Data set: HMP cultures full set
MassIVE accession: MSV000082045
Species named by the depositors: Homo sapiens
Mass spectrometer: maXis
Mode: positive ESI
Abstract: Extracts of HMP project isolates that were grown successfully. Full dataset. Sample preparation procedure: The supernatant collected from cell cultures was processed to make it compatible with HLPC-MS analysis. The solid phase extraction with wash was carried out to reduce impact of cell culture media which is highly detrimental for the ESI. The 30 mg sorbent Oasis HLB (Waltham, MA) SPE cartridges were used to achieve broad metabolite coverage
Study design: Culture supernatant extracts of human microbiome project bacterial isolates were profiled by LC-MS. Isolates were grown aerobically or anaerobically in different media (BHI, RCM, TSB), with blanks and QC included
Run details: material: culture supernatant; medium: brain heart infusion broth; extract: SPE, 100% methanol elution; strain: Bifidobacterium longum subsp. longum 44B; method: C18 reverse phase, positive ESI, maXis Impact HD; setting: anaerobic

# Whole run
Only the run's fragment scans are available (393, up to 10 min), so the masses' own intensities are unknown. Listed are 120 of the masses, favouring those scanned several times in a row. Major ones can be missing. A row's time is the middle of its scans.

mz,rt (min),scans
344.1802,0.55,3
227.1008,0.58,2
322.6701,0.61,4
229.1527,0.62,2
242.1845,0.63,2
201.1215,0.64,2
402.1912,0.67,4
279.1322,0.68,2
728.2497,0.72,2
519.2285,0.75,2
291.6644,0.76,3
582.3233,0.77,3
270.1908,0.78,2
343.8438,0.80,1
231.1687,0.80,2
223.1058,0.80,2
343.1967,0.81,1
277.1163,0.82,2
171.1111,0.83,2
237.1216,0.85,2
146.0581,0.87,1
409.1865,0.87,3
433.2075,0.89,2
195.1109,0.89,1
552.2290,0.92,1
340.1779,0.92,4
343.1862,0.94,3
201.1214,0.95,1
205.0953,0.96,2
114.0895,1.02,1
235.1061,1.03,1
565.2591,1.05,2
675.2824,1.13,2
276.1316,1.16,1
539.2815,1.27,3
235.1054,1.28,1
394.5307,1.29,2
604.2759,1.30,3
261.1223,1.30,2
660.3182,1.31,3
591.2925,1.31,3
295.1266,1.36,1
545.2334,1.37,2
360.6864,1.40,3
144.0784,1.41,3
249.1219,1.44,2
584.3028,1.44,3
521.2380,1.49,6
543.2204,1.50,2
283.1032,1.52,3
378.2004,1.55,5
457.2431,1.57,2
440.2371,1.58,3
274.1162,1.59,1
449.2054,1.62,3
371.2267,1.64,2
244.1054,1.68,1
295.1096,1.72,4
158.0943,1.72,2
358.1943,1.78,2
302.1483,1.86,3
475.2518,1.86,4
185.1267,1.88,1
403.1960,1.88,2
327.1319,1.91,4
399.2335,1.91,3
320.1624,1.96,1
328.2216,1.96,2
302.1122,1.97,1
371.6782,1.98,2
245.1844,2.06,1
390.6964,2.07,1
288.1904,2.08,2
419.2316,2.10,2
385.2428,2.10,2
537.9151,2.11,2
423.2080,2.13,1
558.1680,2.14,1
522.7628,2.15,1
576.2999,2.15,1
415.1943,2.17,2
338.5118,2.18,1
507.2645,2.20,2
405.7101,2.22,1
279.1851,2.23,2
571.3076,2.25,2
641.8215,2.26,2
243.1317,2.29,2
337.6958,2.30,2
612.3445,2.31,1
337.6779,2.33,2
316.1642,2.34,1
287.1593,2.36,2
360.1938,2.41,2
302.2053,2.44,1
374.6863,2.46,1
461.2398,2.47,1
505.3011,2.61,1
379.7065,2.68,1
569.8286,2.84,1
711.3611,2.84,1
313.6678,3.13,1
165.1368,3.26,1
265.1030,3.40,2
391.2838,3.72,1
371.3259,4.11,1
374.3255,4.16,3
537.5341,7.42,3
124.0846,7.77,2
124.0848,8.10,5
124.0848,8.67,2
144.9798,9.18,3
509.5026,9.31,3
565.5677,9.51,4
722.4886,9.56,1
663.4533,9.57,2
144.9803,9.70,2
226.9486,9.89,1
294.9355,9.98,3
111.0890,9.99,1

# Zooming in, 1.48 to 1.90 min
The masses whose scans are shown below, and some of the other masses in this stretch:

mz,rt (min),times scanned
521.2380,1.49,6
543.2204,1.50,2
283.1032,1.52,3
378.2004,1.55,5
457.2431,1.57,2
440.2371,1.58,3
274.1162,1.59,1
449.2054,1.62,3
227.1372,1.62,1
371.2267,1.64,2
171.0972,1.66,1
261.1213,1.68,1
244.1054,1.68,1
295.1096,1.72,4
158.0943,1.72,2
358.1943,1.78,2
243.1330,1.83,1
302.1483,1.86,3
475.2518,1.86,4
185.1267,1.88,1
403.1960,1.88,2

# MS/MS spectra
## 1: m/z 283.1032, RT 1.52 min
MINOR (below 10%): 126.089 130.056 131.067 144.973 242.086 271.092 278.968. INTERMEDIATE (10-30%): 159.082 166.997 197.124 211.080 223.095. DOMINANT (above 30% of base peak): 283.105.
Ion formula probably C14H16N2NaO3+. Another ion of the same compound would help confirm this.

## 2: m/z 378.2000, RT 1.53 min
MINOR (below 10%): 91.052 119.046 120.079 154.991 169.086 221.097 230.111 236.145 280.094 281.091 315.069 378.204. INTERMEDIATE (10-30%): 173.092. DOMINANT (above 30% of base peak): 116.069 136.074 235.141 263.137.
Tentatively Tyr-Val-Pro, CC(C)C(NC(=O)C(N)Cc1ccc(O)cc1)C(=O)N1CCCC1C(=O)O or a related isomer (C19H27N3O5, [M+H]+). Likely class: Carboxylic acids and derivatives.
Annotated peaks:
m/z 378.204 C19H28N3O5+ (precursor)
m/z 280.094 C12H14N3O5+ (loss of C7H14)
m/z 263.137 C14H19N2O3+
m/z 221.097 C16H13O+
m/z 173.092 C7H13N2O3+

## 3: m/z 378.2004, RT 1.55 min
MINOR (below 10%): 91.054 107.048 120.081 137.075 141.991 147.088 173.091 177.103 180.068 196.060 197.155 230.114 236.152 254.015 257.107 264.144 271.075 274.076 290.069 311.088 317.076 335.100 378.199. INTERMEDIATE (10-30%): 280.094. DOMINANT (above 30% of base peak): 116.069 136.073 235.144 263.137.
Ion formula C19H28N3O5+; adduct and structure open. Likely class: Carboxylic acids and derivatives.
Annotated peaks:
m/z 378.199 C19H28N3O5+ (precursor)
m/z 263.137 C14H19N2O3+
m/z 235.144 C13H19N2O2+
m/z 196.060 C9H10NO4+
m/z 173.091 C7H13N2O3+
m/z 91.054 C7H7+

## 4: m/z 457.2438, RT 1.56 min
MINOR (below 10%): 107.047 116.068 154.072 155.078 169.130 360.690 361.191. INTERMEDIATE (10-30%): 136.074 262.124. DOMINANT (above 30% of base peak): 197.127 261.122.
Tentatively Mabetailiamide, CC(C)C1NC(=O)C2CCCN2C(=O)C(Cc2ccc(O)cc2)NC(=O)C2CCCN2C1=O or a related isomer (C24H32N4O5, [M+H]+). Likely class: Carboxylic acids and derivatives.
Annotated peaks:
m/z 361.191 C23H25N2O2+
m/z 261.122 C14H17N2O3+
m/z 197.127 C10H17N2O2+
m/z 136.074 C8H10NO+

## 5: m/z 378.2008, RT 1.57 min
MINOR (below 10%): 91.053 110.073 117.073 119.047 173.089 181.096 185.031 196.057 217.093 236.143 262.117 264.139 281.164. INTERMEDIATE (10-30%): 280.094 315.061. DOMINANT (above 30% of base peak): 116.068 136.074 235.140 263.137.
Tentatively Tyr-Val-Pro, CC(C)C(NC(=O)C(N)Cc1ccc(O)cc1)C(=O)N1CCCC1C(=O)O or a related isomer (C19H27N3O5, [M+H]+). Likely class: Carboxylic acids and derivatives.
Annotated peaks:
m/z 280.094 C12H14N3O5+ (loss of C7H14)
m/z 263.137 C14H19N2O3+
m/z 91.053 C7H7+

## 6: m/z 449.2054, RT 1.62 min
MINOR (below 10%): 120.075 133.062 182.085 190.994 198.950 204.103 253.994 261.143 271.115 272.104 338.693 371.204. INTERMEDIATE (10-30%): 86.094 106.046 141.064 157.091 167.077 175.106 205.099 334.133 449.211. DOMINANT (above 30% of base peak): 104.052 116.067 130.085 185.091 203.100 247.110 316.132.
Likely CSCCC(NC(=O)C(NC(=O)C(N)C(C)O)C(C)O)C(=O)N1CCCC1C(=O)O or a close isomer (C18H32N4O7S, [M+H]+). Likely class: Carboxylic acids and derivatives.
Annotated peaks:
m/z 316.132 C13H22N3O4S+
m/z 247.110 C10H19N2O3S+
m/z 203.100 C8H15N2O4+
m/z 185.091 C8H13N2O3+
m/z 182.085 C6H16NO3S+
m/z 175.106 C7H15N2O3+
m/z 141.064 C6H9N2O2+
m/z 130.085 C6H12NO2+
m/z 104.052 C4H10NS+

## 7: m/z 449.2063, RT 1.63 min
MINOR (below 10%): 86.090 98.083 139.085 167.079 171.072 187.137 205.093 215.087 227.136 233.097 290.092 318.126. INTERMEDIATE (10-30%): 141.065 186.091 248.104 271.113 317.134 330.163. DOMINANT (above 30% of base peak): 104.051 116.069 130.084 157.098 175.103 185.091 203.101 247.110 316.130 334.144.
Tentatively CSCCC(NC(=O)C(NC(=O)C(N)C(C)O)C(C)O)C(=O)N1CCCC1C(=O)O or a related isomer (C18H32N4O7S, [M+H]+). Likely class: Carboxylic acids and derivatives.
Annotated peaks:
m/z 330.163 C14H24N3O6+
m/z 318.126 C16H20N3O2S+
m/z 248.104 C9H18N3O3S+
m/z 247.110 C10H19N2O3S+
m/z 227.136 C6H19N4O5+
m/z 205.093 C6H13N4O4+
m/z 203.101 C8H15N2O4+
m/z 185.091 C8H13N2O3+
m/z 157.098 C7H13N2O2+
m/z 141.065 C6H9N2O2+
m/z 139.085 C7H11N2O+

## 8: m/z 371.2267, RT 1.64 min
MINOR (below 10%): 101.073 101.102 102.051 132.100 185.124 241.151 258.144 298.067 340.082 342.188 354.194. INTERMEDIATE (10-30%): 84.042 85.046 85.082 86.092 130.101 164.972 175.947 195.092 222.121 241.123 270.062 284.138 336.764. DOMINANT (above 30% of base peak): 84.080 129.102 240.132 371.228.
Ion formula probably C17H31N4O5+. This scan alone may not settle the call.
Annotated peaks:
m/z 371.228 C17H31N4O5+ (precursor)
m/z 342.188 C15H26N4O5+•
m/z 284.138 C13H20N2O5+•
m/z 258.144 C11H20N3O4+
m/z 241.151 C7H21N4O5+
m/z 240.132 C11H18N3O3+
m/z 195.092 C13H11N2+
m/z 129.102 C6H13N2O+
m/z 84.080 C5H10N+

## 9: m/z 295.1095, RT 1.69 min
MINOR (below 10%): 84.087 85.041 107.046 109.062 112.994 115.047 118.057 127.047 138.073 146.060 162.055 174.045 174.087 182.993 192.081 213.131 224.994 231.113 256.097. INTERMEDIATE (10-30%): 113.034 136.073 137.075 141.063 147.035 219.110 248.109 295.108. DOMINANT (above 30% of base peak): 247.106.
Ion formula probably C14H19N2O3S+. This scan alone may not settle the call.
Structure candidates for C14H18N2O3S [M+H]+, most likely first:
CSCCC1NC(=O)C(Cc2ccc(O)cc2)NC1=O: 30%
none of these: 70%
Annotated peaks:
m/z 295.108 C14H19N2O3S+ (precursor)
m/z 247.106 C13H15N2O3+ (loss of CH4S)
m/z 231.113 C13H15N2O2+ (loss of CH4OS)
m/z 192.081 C14H10N+
m/z 162.055 C9H8NO2+
m/z 146.060 C9H8NO+
m/z 113.034 C4H5N2O2+
m/z 107.046 C2H7N2O3+

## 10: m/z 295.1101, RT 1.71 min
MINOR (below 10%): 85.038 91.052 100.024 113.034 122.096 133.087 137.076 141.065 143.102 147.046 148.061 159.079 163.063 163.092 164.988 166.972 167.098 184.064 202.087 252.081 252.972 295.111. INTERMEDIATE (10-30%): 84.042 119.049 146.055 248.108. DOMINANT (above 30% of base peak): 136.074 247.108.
Ion formula probably C14H19N2O3S+.
Structure candidates, most likely first:
CSCCC1NC(=O)C(Cc2ccc(O)cc2)NC1=O as [M+H]+: 15%
Methionyl-tyrosine, CSCCC(N)C(=O)NC(Cc1ccc(O)cc1)C(=O)O as [M+H-H2O]+: 4%
none of these: 81%
Annotated peaks:
m/z 295.111 C14H19N2O3S+ (precursor)
m/z 247.108 C13H15N2O3+ (loss of CH4S)
m/z 202.087 C12H12NO2+ (loss of C2H7NOS)
m/z 147.046 C6H11O2S+
m/z 141.065 C6H9N2O2+
m/z 122.096 C8H12N+
m/z 119.049 C8H7O+
m/z 113.034 C4H5N2O2+

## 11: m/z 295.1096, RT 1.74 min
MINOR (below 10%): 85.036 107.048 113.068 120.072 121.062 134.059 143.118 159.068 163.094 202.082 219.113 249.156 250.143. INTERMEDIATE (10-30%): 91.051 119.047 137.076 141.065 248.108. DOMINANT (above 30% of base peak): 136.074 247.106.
Ion formula probably C14H19N2O3S+. This scan alone may not settle the call.
Structure candidates for C14H18N2O3S [M+H]+, most likely first:
CSCCC1NC(=O)C(Cc2ccc(O)cc2)NC1=O: 30%
none of these: 70%
Annotated peaks:
m/z 247.106 C13H15N2O3+ (loss of CH4S)
m/z 141.065 C6H9N2O2+
m/z 136.074 C8H10NO+
m/z 134.059 C8H8NO+
m/z 107.048 C7H7O+
m/z 91.051 C2H7N2O2+

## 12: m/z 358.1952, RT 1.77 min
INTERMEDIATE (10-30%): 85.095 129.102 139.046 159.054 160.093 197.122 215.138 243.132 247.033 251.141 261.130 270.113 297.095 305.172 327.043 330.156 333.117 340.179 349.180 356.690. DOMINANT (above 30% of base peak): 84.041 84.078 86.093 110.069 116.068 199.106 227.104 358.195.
Ion formula probably C16H28N3O6+. This scan alone may not settle the call.

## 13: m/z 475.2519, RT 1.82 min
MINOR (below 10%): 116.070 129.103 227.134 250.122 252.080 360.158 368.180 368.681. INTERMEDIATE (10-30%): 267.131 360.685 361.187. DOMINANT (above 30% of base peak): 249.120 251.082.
Ion formula C22H36N4NaO6+; adduct and structure open. This scan alone may not settle the call.
Annotated peaks:
m/z 227.134 C6H19N4O5+
m/z 116.070 C5H10NO2+

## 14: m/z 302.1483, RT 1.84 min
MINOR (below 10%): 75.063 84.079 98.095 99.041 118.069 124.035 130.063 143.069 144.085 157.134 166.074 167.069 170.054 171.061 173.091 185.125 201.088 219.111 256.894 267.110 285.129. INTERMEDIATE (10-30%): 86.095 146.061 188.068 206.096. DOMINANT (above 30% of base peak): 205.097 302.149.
Ion formula probably C16H20N3O3+.

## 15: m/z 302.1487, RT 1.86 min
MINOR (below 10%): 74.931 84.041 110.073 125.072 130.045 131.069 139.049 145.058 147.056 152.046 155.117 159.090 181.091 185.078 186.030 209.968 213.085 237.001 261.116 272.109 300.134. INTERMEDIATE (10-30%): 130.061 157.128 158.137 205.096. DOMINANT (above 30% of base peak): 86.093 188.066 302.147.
Ion formula probably C16H20N3O3+.

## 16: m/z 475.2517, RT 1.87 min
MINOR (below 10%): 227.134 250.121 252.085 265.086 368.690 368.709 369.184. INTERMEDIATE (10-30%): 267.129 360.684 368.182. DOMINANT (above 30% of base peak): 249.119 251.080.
Ion formula C22H36N4NaO6+; adduct and structure open. This scan alone may not settle the call.
Annotated peaks:
m/z 227.134 C6H19N4O5+

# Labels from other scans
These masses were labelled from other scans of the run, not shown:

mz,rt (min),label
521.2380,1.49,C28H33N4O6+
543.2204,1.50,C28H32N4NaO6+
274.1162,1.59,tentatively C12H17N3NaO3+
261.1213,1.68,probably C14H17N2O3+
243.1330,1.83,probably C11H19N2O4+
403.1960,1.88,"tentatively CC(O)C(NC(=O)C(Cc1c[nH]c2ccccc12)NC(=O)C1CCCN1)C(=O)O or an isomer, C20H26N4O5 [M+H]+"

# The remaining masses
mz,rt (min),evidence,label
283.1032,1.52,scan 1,tentatively C14H16N2NaO3+
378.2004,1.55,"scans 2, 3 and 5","tentatively Tyr-Val-Pro or an isomer, C19H27N3O5 [M+H]+"
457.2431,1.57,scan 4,"tentatively Mabetailiamide or an isomer, C24H32N4O5 [M+H]+"
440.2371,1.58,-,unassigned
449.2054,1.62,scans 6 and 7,"likely CSCCC(NC(=O)C(NC(=O)C(N)C(C)O)C(C)O)C(=O)N1CCCC1C(=O)O or an isomer, C18H32N4O7S [M+H]+"
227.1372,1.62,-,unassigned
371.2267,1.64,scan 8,tentatively C17H31N4O5+
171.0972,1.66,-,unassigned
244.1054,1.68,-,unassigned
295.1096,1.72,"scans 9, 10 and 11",tentatively C14H19N2O3S+
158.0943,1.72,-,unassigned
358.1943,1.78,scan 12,tentatively C16H28N3O6+
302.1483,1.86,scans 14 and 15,tentatively C16H20N3O3+
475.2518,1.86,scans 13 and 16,probably C22H36N4NaO6+
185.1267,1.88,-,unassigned